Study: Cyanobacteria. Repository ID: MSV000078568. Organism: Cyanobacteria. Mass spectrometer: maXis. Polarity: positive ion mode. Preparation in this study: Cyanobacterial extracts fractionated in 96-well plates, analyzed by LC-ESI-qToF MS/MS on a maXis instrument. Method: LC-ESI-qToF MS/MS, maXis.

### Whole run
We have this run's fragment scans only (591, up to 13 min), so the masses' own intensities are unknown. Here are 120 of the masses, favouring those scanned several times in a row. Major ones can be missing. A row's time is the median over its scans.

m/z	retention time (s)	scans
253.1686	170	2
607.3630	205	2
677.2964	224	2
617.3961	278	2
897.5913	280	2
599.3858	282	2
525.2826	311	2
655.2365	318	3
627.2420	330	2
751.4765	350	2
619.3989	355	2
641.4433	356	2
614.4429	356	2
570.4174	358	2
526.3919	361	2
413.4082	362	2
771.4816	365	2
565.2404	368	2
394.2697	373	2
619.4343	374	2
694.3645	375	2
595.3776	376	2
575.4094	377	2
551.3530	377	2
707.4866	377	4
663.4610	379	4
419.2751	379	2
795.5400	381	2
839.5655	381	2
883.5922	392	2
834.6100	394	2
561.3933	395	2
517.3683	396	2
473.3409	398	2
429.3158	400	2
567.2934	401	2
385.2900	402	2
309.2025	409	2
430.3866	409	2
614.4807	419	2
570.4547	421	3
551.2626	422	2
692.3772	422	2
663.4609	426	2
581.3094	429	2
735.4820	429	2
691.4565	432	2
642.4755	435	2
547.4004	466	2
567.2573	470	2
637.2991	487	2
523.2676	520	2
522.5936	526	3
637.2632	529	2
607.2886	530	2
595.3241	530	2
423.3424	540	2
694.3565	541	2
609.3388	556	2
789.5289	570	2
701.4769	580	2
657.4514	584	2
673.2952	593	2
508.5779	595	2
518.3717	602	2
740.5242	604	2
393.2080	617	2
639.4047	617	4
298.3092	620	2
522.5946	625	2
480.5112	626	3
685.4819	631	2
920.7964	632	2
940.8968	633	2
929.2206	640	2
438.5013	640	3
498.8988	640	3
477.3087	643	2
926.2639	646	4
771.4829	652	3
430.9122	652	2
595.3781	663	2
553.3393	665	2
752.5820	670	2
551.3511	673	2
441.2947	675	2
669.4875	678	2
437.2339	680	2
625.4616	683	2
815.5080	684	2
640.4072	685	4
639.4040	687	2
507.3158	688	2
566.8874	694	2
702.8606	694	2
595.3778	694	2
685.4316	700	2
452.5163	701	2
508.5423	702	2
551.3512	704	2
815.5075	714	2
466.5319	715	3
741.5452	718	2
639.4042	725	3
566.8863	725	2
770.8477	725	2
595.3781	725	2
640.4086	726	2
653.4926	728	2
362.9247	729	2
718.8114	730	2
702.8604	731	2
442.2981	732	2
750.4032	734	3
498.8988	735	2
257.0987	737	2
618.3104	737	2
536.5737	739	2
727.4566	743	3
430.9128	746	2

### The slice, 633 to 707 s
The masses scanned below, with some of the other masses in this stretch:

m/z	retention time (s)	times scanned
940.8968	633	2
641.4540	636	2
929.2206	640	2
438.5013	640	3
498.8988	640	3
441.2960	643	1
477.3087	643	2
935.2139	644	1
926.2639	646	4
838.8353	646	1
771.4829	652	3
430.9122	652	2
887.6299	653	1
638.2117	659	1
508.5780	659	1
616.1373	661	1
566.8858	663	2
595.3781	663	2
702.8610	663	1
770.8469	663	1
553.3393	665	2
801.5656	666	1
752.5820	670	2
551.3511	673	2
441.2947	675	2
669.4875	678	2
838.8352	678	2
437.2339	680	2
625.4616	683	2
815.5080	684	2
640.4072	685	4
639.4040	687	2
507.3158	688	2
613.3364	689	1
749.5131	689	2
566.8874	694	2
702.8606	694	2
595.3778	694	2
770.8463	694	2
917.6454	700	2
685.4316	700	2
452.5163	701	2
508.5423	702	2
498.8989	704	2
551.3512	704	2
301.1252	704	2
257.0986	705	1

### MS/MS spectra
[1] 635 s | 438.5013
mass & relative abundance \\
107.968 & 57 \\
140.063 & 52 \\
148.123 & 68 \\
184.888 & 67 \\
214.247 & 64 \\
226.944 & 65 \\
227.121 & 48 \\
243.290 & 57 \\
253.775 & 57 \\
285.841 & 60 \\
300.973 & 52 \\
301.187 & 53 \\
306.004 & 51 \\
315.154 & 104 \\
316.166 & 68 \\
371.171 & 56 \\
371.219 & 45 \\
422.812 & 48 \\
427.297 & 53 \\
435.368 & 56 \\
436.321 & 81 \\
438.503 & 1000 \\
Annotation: Best ion formula, uncertain: C30H64N+. A better scan would help confirm this.

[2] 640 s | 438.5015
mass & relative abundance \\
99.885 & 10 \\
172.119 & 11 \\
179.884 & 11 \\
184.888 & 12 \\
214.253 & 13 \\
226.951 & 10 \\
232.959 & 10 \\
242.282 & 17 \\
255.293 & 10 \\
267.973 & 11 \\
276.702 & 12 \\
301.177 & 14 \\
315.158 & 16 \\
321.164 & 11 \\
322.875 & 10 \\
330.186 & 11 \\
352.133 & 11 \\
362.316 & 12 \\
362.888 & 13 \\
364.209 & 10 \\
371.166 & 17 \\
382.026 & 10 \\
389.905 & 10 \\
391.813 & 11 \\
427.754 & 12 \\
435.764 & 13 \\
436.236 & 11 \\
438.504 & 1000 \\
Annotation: Best ion formula, uncertain: C30H64N+. A better scan would help confirm this.

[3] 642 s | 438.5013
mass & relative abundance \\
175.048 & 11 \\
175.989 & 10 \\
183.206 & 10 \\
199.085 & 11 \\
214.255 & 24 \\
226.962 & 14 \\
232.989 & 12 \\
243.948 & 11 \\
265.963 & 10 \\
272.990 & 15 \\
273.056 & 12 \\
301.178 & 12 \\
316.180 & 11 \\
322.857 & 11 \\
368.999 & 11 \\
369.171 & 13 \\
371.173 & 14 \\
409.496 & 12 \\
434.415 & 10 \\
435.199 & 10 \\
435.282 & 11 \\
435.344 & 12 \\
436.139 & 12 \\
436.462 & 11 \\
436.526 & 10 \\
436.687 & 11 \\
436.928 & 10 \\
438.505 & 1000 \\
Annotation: Best ion formula, uncertain: C30H64N+. A better scan would help confirm this.

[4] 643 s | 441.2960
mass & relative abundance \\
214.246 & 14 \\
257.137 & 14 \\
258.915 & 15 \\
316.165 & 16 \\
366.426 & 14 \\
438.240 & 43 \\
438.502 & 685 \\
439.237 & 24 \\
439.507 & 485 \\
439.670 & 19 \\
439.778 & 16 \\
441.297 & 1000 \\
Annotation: Best ion formula, uncertain: C26H42NaO4+. A better scan would help confirm this. Much of the strong signal is not assigned to this ion.

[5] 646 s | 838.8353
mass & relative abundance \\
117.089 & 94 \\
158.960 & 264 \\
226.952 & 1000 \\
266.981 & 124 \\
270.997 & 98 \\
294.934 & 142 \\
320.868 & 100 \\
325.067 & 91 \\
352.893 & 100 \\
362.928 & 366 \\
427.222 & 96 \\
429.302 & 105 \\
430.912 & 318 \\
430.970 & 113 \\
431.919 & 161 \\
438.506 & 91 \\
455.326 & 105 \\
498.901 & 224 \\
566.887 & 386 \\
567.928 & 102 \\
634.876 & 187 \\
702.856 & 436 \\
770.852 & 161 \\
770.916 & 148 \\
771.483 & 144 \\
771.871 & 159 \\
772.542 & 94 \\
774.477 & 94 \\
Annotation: Likely salt cluster ion. A better scan would help confirm this.

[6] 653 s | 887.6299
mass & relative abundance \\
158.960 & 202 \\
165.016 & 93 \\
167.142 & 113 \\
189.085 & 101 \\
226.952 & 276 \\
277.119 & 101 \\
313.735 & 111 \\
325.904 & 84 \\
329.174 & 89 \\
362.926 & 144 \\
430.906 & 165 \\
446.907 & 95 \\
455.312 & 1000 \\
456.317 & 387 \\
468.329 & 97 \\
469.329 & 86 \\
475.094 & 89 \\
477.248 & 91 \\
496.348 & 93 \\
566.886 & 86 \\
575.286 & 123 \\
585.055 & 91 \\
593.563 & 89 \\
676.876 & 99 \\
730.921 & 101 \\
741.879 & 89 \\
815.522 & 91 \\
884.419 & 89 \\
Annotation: Best ion formula, uncertain: C54H88NaO8+. A better scan would help confirm this.
Peak assignments:
  m/z 165.016 C6H6NaO4+

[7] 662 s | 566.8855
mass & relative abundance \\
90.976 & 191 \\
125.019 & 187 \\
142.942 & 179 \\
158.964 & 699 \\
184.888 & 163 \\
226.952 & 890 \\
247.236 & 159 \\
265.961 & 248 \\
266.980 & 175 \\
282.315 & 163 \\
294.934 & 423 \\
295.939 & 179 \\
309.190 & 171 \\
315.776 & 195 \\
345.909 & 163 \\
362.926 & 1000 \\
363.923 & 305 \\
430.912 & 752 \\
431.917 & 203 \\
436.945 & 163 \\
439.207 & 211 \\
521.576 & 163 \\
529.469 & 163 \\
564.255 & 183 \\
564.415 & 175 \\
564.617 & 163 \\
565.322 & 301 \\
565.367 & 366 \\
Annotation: Likely salt cluster ion. A better scan would help confirm this.

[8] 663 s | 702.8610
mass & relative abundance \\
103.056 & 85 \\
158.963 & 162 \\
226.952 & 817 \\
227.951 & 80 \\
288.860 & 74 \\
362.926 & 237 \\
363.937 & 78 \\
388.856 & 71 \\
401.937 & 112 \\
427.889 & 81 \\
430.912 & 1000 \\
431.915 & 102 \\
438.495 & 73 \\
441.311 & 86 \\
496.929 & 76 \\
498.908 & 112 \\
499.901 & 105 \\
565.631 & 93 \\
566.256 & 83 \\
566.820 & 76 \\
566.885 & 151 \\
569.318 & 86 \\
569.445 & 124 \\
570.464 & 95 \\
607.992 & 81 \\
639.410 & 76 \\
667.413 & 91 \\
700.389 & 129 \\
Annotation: Likely salt cluster ion. A better scan would help confirm this.

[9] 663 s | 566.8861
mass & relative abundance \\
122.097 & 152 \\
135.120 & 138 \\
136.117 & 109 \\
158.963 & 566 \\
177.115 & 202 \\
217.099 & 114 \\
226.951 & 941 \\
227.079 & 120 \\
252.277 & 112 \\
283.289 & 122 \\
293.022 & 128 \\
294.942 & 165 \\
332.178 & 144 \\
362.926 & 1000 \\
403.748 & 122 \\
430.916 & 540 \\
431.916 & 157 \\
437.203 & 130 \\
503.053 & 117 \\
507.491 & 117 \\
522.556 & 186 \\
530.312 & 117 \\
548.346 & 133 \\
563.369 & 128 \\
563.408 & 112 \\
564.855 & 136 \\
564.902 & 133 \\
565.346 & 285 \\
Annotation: Likely salt cluster ion. A better scan would help confirm this.

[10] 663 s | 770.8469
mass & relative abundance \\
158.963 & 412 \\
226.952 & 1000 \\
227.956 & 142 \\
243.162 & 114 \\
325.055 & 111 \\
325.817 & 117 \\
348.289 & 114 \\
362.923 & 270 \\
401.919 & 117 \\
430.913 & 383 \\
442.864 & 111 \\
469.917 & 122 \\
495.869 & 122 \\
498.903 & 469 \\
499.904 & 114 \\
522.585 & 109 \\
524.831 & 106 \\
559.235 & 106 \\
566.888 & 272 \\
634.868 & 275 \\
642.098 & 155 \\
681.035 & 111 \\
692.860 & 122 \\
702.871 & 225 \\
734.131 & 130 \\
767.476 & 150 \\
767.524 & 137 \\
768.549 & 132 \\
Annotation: Likely salt cluster ion. A better scan would help confirm this.

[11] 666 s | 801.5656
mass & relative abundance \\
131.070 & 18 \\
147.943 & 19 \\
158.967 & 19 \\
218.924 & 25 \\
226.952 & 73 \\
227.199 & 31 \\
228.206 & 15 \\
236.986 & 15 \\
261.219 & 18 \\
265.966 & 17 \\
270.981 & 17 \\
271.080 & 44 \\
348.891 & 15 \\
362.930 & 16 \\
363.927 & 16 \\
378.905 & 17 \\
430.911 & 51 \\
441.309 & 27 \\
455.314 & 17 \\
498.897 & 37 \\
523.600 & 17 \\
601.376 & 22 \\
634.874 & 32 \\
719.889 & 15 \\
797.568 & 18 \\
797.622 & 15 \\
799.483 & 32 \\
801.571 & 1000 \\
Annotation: Best ion formula, uncertain: C42H82NaO12+. Another ion of the same compound would help confirm this.

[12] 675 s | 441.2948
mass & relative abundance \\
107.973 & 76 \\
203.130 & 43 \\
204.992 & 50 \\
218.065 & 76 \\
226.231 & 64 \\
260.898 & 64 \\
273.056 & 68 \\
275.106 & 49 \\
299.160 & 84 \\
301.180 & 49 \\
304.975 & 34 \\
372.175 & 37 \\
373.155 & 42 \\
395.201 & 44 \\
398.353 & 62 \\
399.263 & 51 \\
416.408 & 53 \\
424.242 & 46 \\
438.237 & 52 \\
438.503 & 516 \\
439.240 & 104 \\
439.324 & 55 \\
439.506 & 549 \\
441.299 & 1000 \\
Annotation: Best ion formula, uncertain: C26H42NaO4+. A better scan would help confirm this. Much of the strong signal is not assigned to this ion.

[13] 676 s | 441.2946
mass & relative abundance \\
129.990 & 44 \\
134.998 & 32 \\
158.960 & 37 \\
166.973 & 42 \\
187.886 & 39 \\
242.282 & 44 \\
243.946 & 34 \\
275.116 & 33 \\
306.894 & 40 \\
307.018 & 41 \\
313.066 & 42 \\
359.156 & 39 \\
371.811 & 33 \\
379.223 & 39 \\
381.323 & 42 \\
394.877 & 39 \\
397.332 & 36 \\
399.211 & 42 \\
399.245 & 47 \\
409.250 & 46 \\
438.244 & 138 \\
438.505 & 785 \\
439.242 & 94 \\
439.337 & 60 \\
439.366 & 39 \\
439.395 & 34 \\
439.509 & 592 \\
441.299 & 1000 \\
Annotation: Best ion formula, uncertain: C26H42NaO4+. Much of the strong signal is not assigned to this ion.

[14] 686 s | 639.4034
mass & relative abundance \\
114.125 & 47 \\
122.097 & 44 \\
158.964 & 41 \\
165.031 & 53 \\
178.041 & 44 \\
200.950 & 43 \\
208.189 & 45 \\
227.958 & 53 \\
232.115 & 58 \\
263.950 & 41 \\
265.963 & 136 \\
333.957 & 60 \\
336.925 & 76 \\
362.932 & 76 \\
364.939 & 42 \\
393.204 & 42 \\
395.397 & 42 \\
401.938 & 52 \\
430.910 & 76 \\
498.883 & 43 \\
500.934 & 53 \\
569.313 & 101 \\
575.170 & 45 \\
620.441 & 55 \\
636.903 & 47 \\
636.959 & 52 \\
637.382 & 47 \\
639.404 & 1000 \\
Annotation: Best ion formula, uncertain: C33H60NaO10+. A better scan would help confirm this.

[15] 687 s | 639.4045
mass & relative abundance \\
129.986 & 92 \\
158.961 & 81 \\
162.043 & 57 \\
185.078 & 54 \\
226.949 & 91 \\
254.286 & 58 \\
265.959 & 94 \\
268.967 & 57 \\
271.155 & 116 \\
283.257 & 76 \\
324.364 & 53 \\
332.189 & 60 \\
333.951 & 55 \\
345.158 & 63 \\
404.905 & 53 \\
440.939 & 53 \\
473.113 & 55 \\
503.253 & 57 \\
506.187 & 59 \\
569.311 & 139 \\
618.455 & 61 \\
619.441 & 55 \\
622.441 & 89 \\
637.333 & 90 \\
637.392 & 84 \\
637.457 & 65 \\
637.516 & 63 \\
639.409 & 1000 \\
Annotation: Best ion formula, uncertain: C33H60NaO10+. A better scan would help confirm this.

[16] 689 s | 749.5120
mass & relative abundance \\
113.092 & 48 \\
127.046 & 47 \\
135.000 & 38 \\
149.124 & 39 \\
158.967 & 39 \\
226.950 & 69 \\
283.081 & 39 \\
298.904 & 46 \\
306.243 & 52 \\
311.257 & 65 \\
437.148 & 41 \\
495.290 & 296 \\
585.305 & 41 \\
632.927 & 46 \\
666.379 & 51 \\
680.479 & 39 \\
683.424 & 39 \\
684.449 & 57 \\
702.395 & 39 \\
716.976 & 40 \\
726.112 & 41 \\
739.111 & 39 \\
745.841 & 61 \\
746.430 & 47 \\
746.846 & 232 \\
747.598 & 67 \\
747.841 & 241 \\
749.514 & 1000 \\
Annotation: A weak lead: PA 40:6, C43H73O8P, [M+H]+.

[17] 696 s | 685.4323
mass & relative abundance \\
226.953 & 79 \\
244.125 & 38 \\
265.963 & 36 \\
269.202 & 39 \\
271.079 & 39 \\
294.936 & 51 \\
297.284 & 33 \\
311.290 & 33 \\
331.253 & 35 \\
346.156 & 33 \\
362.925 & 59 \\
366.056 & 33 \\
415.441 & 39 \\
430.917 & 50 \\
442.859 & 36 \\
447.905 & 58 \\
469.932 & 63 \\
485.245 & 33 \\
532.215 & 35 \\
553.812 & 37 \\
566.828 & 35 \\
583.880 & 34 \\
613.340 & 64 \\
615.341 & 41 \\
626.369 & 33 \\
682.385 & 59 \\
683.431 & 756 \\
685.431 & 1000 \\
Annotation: Best ion formula, uncertain: C42H63NaO4P+. Another ion of the same compound would help confirm this.

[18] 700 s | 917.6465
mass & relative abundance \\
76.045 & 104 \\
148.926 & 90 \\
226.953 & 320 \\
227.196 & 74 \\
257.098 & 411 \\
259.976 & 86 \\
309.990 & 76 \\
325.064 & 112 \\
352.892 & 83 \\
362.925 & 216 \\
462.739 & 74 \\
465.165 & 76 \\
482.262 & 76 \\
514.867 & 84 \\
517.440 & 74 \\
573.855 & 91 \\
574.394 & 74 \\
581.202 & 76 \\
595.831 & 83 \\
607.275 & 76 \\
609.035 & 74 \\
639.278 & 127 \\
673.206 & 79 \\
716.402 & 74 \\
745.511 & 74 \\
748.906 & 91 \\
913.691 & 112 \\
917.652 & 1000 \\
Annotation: Best ion formula, uncertain: C48H94NaO14+. Another ion of the same compound would help confirm this.

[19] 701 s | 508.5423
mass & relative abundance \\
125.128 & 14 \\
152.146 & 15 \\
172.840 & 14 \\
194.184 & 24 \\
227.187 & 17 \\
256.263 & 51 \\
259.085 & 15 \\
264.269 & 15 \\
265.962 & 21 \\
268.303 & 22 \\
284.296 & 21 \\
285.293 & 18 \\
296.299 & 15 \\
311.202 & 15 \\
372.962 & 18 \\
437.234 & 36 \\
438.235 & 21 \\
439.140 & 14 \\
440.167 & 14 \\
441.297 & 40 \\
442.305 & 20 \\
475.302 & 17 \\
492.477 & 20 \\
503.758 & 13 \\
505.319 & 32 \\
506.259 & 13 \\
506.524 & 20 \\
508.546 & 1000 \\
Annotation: Best ion formula, uncertain: C34H70NO+. A better scan would help confirm this.

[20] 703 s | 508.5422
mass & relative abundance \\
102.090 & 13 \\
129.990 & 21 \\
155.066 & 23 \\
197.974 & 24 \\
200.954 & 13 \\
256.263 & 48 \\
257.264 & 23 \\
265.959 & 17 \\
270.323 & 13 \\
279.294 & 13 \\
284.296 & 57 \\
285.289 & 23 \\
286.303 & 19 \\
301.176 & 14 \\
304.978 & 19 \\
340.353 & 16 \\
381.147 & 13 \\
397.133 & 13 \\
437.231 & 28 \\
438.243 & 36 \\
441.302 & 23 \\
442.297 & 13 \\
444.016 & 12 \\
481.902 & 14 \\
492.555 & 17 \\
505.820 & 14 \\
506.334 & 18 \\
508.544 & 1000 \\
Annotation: Best ion formula, uncertain: C34H70NO+. A better scan would help confirm this.

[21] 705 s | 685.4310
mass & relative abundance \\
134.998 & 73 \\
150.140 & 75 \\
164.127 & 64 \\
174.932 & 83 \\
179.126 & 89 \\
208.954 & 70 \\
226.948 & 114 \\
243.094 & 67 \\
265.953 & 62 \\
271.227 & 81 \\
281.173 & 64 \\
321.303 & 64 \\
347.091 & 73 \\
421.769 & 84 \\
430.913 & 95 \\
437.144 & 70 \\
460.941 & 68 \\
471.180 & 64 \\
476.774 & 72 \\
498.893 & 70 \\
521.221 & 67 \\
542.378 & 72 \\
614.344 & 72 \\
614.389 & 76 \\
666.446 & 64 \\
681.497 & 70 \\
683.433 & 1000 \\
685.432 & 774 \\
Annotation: Best ion formula, uncertain: C42H63NaO4P+. Another ion of the same compound would help confirm this.

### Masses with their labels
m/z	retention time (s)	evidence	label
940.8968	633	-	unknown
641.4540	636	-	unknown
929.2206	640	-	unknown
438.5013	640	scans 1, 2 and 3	tentatively C30H64N+
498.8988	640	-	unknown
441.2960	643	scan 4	tentatively C26H42NaO4+ (the spectrum may be mixed)
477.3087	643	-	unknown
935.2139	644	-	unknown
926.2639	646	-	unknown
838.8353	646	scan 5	probably a salt cluster ion
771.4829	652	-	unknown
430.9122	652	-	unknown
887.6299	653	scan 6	tentatively C54H88NaO8+
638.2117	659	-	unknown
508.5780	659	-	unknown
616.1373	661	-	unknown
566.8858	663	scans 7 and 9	probably a salt cluster ion
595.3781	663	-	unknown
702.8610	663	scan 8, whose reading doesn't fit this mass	unknown
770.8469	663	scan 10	probably a salt cluster ion
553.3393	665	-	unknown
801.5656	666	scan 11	tentatively C42H82NaO12+
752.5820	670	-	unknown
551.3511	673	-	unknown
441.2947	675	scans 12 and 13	tentatively C26H42NaO4+ (the spectrum may be mixed)
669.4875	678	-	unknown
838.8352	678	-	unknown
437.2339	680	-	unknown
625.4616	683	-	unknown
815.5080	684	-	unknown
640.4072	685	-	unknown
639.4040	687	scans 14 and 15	tentatively C33H60NaO10+
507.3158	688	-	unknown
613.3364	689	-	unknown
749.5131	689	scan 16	tentatively PA 40:6, C43H73O8P [M+H]+
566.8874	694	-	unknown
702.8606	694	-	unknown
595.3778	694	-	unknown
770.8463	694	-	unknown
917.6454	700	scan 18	tentatively C48H94NaO14+
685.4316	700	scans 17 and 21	tentatively C42H63NaO4P+
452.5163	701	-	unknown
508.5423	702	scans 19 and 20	tentatively C34H70NO+
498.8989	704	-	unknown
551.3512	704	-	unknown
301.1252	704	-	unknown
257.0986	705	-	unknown